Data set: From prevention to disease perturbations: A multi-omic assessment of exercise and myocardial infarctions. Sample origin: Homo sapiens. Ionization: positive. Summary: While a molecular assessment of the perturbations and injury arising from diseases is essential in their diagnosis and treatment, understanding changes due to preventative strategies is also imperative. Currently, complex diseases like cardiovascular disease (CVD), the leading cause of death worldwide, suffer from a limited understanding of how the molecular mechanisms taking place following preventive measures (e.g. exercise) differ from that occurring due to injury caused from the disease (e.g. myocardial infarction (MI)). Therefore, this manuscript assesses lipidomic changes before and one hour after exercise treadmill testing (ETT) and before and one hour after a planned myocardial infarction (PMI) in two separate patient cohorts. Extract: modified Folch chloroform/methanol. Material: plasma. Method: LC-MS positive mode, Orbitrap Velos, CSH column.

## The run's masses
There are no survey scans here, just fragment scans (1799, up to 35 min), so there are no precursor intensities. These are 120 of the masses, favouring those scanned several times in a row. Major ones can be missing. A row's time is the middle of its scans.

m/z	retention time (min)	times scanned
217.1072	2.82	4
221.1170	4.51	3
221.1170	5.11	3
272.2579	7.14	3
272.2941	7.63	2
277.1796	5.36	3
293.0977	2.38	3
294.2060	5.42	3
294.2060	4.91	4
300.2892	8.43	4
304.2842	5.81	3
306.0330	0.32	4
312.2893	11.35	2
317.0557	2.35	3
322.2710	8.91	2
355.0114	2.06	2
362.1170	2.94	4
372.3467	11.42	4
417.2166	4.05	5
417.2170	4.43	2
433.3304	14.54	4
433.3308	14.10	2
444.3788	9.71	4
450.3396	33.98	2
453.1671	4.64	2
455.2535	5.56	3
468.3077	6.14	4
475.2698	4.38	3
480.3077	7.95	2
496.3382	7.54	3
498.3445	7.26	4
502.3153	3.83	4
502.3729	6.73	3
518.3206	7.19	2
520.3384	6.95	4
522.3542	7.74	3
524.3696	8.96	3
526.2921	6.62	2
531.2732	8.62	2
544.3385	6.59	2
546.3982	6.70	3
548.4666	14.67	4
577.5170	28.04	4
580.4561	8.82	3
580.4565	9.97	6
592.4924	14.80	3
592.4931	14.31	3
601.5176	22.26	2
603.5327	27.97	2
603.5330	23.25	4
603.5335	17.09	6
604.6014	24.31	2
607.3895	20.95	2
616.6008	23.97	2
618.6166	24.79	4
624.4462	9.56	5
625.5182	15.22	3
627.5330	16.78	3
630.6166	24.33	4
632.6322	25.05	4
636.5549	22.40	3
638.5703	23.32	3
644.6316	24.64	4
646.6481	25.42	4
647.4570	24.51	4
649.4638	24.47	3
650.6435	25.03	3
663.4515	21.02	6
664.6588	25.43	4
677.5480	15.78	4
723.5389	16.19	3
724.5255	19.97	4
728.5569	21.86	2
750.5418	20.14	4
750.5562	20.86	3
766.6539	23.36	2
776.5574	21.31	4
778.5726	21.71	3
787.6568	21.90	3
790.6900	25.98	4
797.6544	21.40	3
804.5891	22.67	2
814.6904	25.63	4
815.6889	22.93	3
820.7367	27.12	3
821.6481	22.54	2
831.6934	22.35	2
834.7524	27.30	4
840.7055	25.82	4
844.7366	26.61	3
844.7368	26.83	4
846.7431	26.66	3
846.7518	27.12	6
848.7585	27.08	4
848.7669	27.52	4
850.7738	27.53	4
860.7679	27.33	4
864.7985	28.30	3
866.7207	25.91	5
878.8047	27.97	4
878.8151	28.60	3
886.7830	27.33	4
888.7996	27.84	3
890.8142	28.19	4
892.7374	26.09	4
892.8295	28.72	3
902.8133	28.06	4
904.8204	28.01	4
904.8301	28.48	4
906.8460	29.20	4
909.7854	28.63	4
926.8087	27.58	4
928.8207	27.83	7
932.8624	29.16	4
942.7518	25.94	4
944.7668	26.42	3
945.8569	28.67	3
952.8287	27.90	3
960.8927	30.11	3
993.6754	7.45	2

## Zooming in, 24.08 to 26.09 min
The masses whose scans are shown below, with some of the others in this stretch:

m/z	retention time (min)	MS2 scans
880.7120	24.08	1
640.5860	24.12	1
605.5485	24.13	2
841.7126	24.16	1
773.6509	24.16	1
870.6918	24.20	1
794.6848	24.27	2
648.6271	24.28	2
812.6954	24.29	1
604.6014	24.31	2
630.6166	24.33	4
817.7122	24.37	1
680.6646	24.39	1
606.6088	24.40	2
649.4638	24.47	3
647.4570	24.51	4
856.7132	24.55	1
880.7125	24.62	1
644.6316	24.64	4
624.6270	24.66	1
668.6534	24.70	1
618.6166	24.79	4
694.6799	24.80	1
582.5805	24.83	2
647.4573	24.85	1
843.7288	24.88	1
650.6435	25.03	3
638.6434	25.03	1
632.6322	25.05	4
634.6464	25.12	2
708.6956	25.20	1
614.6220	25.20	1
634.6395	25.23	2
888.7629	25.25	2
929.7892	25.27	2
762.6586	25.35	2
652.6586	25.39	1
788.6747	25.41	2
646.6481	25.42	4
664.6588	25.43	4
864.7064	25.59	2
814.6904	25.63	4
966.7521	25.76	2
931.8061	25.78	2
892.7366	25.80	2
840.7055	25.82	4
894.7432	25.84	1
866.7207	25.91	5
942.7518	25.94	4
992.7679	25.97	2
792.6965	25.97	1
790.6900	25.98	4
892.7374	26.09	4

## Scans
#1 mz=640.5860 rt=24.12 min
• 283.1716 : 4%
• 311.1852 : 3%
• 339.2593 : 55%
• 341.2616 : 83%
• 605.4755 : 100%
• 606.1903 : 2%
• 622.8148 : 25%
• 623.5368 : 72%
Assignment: Ion formula C39H78NO5+; adduct and structure open. This scan alone may not settle the call. Some main peaks are unassigned, so the spectrum may be mixed.

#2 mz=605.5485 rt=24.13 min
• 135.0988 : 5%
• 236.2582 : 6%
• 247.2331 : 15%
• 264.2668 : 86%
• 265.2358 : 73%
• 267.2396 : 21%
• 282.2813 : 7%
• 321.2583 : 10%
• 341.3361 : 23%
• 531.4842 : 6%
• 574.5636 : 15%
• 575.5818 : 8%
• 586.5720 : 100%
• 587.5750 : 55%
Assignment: Ion formula probably C39H73O4+. This scan alone may not settle the call. Some main peaks are unassigned, so the spectrum may be mixed.

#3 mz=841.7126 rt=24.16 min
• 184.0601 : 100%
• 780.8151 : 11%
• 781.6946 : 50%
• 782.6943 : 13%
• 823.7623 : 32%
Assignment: Ion formula probably C49H98N2O6P+. This scan alone may not settle the call.

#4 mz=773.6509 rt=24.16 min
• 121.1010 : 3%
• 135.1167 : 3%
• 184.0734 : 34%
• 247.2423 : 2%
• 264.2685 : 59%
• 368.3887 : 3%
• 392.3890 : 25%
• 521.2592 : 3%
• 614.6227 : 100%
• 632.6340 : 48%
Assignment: Ion formula C44H90N2O6P+; adduct and structure open. (p = 1.00). Class: Organic phosphoric acids and derivatives.
Peak formulas, by exact mass: 184.0734 C5H15NO4P+; 264.2685 C18H34N+; 392.3890 C26H50NO+; 614.6227 C42H80NO+; 632.6340 C42H82NO2+

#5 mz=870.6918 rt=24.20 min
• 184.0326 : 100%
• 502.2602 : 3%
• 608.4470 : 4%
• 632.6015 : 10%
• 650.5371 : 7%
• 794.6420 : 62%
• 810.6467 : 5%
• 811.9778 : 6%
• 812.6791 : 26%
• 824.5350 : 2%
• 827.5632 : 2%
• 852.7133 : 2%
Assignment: Ion formula C50H97NO8P+; adduct and structure open. This scan alone may not settle the call.

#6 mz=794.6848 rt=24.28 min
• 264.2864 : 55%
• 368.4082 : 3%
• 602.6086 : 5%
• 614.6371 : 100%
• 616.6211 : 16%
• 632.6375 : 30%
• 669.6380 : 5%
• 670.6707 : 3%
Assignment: Ion formula C48H92NO7+; adduct and structure open. This scan alone may not settle the call.

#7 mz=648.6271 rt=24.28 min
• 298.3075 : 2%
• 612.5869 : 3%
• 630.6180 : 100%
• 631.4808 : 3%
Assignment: Ion formula C42H82NO3+; adduct and structure open. (p = 0.99). Class: Sphingolipids.
Peak formulas, by exact mass: 630.6180 C42H80NO2+ loss of H2O

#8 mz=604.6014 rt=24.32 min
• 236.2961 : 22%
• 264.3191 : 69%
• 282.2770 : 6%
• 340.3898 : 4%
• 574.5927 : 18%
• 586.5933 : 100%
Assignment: Ion formula probably C40H78NO2+. This scan alone may not settle the call. (p = 0.82).
Peak formulas, by exact mass: 574.5927 C39H76NO+ loss of CH2O; 586.5933 C40H76NO+ loss of H2O

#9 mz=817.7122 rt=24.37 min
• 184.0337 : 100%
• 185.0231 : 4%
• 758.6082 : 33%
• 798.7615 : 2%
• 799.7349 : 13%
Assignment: Ion formula probably C47H98N2O6P+. This scan alone may not settle the call. Some main peaks are unassigned, so the spectrum may be mixed.

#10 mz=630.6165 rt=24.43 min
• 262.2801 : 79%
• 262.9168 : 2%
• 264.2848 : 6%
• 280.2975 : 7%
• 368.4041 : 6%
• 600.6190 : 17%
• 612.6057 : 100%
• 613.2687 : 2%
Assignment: C42H80NO2+; most likely C42H81NO3 as [M+H-H2O]+. No structure assigned. This scan alone may not settle the call. (p = 0.75).
Peak formulas, by exact mass: 612.6057 C42H78NO+ loss of H2O

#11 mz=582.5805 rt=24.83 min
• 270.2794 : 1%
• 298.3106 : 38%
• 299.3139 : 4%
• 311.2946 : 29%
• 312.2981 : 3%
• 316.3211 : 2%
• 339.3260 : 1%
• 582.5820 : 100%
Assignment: Ion formula C37H76NO3+; adduct and structure open. (p = 0.95).
Peak formulas, by exact mass: 298.3106 C19H40NO+; 311.2946 C20H39O2+; 316.3211 C19H42NO2+; 582.5820 precursor

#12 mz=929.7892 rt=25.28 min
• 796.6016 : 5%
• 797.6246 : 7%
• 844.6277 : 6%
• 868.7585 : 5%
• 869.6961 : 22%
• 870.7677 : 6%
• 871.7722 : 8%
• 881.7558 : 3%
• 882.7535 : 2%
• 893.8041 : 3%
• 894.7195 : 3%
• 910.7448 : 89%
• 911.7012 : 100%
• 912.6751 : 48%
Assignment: Ion formula probably C57H105N2O7+. Another ion of the same compound would help confirm this.

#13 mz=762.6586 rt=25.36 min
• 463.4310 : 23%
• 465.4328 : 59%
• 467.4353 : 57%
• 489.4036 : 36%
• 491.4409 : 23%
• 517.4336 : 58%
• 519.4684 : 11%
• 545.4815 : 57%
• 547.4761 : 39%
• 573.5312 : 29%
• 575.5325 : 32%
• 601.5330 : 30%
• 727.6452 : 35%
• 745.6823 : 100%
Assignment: Ion formula probably C47H88NO6+.

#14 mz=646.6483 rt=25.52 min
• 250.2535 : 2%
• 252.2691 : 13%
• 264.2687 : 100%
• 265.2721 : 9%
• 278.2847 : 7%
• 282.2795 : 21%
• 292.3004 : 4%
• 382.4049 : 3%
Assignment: Lipid: Cer 18:1;O2/25:0 (C43H85NO3, [M+H-H2O]+).
Peak formulas, by exact mass: 252.2691 C17H34N+; 264.2687 C18H34N+; 278.2847 C19H36N+; 282.2795 C18H36NO+; 292.3004 C20H38N+

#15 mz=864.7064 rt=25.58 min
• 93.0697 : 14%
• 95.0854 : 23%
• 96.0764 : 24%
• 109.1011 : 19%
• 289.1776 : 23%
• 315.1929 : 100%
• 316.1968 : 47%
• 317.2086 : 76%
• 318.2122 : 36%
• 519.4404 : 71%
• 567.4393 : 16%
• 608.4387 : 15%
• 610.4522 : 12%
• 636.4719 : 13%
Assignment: triacylglycerol; TG 52:8; C55H90O6; [M+NH4]+. Only the total of carbons and double bonds is known.
Peak formulas, by exact mass: 93.0697 C7H9+; 95.0854 C7H11+; 109.1011 C8H13+; 519.4404 C33H59O4+; 567.4393 C37H59O4+

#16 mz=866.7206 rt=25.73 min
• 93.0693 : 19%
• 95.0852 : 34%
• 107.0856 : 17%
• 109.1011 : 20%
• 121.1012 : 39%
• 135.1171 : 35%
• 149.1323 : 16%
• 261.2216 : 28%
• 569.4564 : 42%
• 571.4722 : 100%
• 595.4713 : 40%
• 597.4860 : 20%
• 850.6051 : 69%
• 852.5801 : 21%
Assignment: triacylglycerol; TG 52:7; C55H92O6; [M+NH4]+.
Peak formulas, by exact mass: 93.0693 C7H9+; 95.0852 C7H11+; 107.0856 C8H11+; 109.1011 C8H13+; 121.1012 C9H13+; 135.1171 C10H15+; 149.1323 C11H17+; 261.2216 C18H29O+; 569.4564 C37H61O4+; 571.4722 C37H63O4+; 595.4713 C39H63O4+; 597.4860 C39H65O4+

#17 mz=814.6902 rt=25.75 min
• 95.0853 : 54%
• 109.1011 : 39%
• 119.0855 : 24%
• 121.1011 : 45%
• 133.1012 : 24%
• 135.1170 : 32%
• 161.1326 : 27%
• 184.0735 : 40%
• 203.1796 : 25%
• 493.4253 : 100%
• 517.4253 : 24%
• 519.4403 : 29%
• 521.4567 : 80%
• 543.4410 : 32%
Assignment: Lipid: TG 48:5 (C51H88O6, [M+NH4]+). Only the total of carbons and double bonds is known.
Peak formulas, by exact mass: 95.0853 C7H11+; 109.1011 C8H13+; 119.0855 C9H11+; 121.1011 C9H13+; 133.1012 C10H13+; 135.1170 C10H15+; 161.1326 C12H17+; 203.1796 C15H23+; 493.4253 C31H57O4+; 517.4253 C33H57O4+; 519.4403 C33H59O4+; 521.4567 C33H61O4+; 543.4410 C35H59O4+

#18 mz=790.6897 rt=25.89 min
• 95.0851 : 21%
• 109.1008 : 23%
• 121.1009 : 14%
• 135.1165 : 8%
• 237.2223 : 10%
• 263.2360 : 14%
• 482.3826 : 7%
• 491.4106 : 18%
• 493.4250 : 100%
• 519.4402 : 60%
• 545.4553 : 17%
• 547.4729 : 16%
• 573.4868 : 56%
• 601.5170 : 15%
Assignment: Level 3: TG 46:3 | C49H88O6 | [M+NH4]+.
Peak formulas, by exact mass: 95.0851 C7H11+; 109.1008 C8H13+; 121.1009 C9H13+; 135.1165 C10H15+; 263.2360 C18H31O+; 482.3826 C28H52NO5+; 491.4106 C31H55O4+; 493.4250 C31H57O4+; 519.4402 C33H59O4+; 545.4553 C35H61O4+; 547.4729 C35H63O4+; 573.4868 C37H65O4+; 601.5170 C39H69O4+

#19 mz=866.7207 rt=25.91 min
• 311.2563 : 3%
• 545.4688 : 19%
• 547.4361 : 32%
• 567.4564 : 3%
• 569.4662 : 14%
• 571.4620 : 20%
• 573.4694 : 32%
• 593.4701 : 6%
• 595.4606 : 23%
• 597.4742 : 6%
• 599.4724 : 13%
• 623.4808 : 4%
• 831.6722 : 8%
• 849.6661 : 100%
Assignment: Ion formula probably C55H96NO6+.

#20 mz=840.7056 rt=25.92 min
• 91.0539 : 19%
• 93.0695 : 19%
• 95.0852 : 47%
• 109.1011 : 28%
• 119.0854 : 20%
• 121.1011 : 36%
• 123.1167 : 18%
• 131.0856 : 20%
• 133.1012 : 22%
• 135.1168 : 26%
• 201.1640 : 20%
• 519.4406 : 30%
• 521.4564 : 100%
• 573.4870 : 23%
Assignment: [M+NH4]+ of TG 50:6, C53H90O6 (rule-based lipid annotation).
Peak formulas, by exact mass: 91.0539 C7H7+; 93.0695 C7H9+; 95.0852 C7H11+; 109.1011 C8H13+; 119.0854 C9H11+; 121.1011 C9H13+; 123.1167 C9H15+; 131.0856 C10H11+; 133.1012 C10H13+; 135.1168 C10H15+; 201.1640 C15H21+; 519.4406 C33H59O4+; 521.4564 C33H61O4+; 573.4870 C37H65O4+

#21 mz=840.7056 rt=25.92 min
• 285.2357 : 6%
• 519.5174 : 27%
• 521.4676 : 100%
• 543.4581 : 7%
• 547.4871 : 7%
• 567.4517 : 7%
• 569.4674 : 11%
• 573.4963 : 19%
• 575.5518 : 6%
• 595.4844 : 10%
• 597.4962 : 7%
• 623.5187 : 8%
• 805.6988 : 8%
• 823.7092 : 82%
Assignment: Ion formula probably C53H94NO6+. This scan alone may not settle the call.

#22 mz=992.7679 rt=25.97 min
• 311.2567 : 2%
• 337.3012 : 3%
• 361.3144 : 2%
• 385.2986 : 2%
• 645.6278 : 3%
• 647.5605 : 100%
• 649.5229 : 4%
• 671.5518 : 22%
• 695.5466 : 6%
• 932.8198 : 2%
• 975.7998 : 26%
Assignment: Ion formula probably C65H102NO6+.
Peak formulas, by exact mass: 647.5605 C41H75O5+

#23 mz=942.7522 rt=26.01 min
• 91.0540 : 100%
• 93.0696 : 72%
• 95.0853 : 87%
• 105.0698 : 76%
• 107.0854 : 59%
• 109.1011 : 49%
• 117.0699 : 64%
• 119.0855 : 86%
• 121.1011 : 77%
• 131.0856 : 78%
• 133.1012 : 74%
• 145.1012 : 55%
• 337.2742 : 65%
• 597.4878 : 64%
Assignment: [M+NH4]+ of TG 58:11, C61H96O6 (rule-based lipid annotation). Sum composition; the individual chains are not resolved.
Peak formulas, by exact mass: 91.0540 C7H7+; 93.0696 C7H9+; 95.0853 C7H11+; 105.0698 C8H9+; 107.0854 C8H11+; 109.1011 C8H13+; 117.0699 C9H9+; 119.0855 C9H11+; 121.1011 C9H13+; 131.0856 C10H11+; 133.1012 C10H13+; 145.1012 C11H13+; 337.2742 C21H37O3+; 597.4878 C39H65O4+

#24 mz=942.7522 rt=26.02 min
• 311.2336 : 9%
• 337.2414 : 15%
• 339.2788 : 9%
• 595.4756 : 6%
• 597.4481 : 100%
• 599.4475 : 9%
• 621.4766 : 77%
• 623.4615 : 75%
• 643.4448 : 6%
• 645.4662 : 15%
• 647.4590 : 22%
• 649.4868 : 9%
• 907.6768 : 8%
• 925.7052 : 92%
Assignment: Ion formula C61H100NO6+; adduct and structure open. This scan alone may not settle the call.

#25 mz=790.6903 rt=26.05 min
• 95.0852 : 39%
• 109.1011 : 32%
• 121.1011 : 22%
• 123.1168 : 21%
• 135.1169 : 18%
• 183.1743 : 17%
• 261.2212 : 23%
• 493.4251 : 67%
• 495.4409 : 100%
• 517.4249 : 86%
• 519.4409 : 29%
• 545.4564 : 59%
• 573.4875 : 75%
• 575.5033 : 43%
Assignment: Lipid: TG 46:3 (C49H88O6, [M+NH4]+).
Peak formulas, by exact mass: 95.0852 C7H11+; 109.1011 C8H13+; 121.1011 C9H13+; 123.1168 C9H15+; 135.1169 C10H15+; 183.1743 C12H23O+; 261.2212 C18H29O+; 493.4251 C31H57O4+; 495.4409 C31H59O4+; 517.4249 C33H57O4+; 519.4409 C33H59O4+; 545.4564 C35H61O4+; 573.4875 C37H65O4+; 575.5033 C37H67O4+

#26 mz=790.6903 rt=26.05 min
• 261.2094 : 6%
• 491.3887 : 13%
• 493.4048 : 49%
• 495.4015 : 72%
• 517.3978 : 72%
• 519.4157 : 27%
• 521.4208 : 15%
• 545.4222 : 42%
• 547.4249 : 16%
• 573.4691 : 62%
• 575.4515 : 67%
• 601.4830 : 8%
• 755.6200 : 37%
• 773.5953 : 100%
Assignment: Ion formula probably C49H92NO6+. Some main peaks are unassigned, so the spectrum may be mixed.

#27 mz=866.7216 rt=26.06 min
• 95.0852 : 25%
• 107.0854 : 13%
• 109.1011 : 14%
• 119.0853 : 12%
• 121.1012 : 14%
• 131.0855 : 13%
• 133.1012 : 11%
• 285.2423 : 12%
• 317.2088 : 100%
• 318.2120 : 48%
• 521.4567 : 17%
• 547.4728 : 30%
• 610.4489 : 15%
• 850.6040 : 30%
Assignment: Level 3: TG 52:7 | C55H92O6 | [M+NH4]+.
Peak formulas, by exact mass: 95.0852 C7H11+; 107.0854 C8H11+; 109.1011 C8H13+; 119.0853 C9H11+; 121.1012 C9H13+; 131.0855 C10H11+; 133.1012 C10H13+; 285.2423 C17H33O3+; 521.4567 C33H61O4+; 547.4728 C35H63O4+

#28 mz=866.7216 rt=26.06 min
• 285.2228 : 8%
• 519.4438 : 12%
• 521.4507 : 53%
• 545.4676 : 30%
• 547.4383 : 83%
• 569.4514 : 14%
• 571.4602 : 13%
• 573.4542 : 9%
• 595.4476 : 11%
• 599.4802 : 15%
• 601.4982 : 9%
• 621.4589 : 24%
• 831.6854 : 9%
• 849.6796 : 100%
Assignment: Ion formula C55H96NO6+; adduct and structure open.

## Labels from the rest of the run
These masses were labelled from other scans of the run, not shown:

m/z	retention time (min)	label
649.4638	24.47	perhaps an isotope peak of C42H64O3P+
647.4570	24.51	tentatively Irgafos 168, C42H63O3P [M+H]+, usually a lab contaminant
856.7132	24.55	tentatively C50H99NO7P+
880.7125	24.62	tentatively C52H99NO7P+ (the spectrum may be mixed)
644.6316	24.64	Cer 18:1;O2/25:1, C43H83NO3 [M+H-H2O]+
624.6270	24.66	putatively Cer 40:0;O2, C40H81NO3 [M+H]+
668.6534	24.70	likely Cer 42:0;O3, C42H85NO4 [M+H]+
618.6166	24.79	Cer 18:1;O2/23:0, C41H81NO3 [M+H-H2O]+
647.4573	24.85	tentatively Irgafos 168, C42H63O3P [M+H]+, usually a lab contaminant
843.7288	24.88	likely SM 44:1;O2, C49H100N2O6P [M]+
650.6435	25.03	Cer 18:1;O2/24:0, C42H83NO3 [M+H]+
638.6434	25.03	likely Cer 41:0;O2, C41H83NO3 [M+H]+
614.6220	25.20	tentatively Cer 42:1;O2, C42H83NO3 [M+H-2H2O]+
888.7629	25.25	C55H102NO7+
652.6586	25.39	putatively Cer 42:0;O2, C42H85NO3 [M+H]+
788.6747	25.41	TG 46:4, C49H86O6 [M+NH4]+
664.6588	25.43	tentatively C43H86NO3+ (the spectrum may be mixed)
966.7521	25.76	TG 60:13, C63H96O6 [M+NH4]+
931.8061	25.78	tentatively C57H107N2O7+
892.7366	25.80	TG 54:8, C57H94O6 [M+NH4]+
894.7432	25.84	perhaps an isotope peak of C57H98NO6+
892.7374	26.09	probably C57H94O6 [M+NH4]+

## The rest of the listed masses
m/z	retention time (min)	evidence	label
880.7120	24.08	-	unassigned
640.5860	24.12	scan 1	probably C39H78NO5+ (the spectrum may be mixed)
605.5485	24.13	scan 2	tentatively C39H73O4+ (the spectrum may be mixed)
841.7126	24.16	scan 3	tentatively C49H98N2O6P+
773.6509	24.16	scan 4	C44H90N2O6P+
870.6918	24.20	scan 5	probably C50H97NO8P+
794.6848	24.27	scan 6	probably C48H92NO7+
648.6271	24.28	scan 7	C42H82NO3+
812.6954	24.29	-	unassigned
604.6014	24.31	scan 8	tentatively C40H78NO2+
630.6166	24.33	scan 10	probably C42H81NO3 [M+H-H2O]+
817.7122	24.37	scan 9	tentatively C47H98N2O6P+ (the spectrum may be mixed)
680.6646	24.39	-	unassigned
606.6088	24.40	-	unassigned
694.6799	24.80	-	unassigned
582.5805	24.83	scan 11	C37H76NO3+
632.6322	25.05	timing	probably [M+H-H2O]+ of the molecule that gives 650.6435 (Cer 18:1;O2/24:0)
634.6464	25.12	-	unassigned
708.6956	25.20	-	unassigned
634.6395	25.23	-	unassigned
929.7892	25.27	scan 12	tentatively C57H105N2O7+
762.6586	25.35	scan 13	tentatively C47H88NO6+
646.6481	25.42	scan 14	Cer 18:1;O2/25:0, C43H85NO3 [M+H-H2O]+
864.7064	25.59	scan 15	TG 52:8, C55H90O6 [M+NH4]+
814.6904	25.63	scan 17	TG 48:5, C51H88O6 [M+NH4]+
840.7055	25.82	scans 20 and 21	TG 50:6, C53H90O6 [M+NH4]+
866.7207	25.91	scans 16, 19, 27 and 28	TG 52:7, C55H92O6 [M+NH4]+
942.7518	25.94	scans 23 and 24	TG 58:11, C61H96O6 [M+NH4]+
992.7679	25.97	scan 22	tentatively C65H102NO6+
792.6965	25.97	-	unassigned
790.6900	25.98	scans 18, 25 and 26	TG 46:3, C49H88O6 [M+NH4]+

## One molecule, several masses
- At 25.03 min, 2 masses probably come from one molecule, Cer 18:1;O2/24:0 (C42H83NO3): 650.6435 [M+H]+ and 632.6322 [M+H-H2O]+.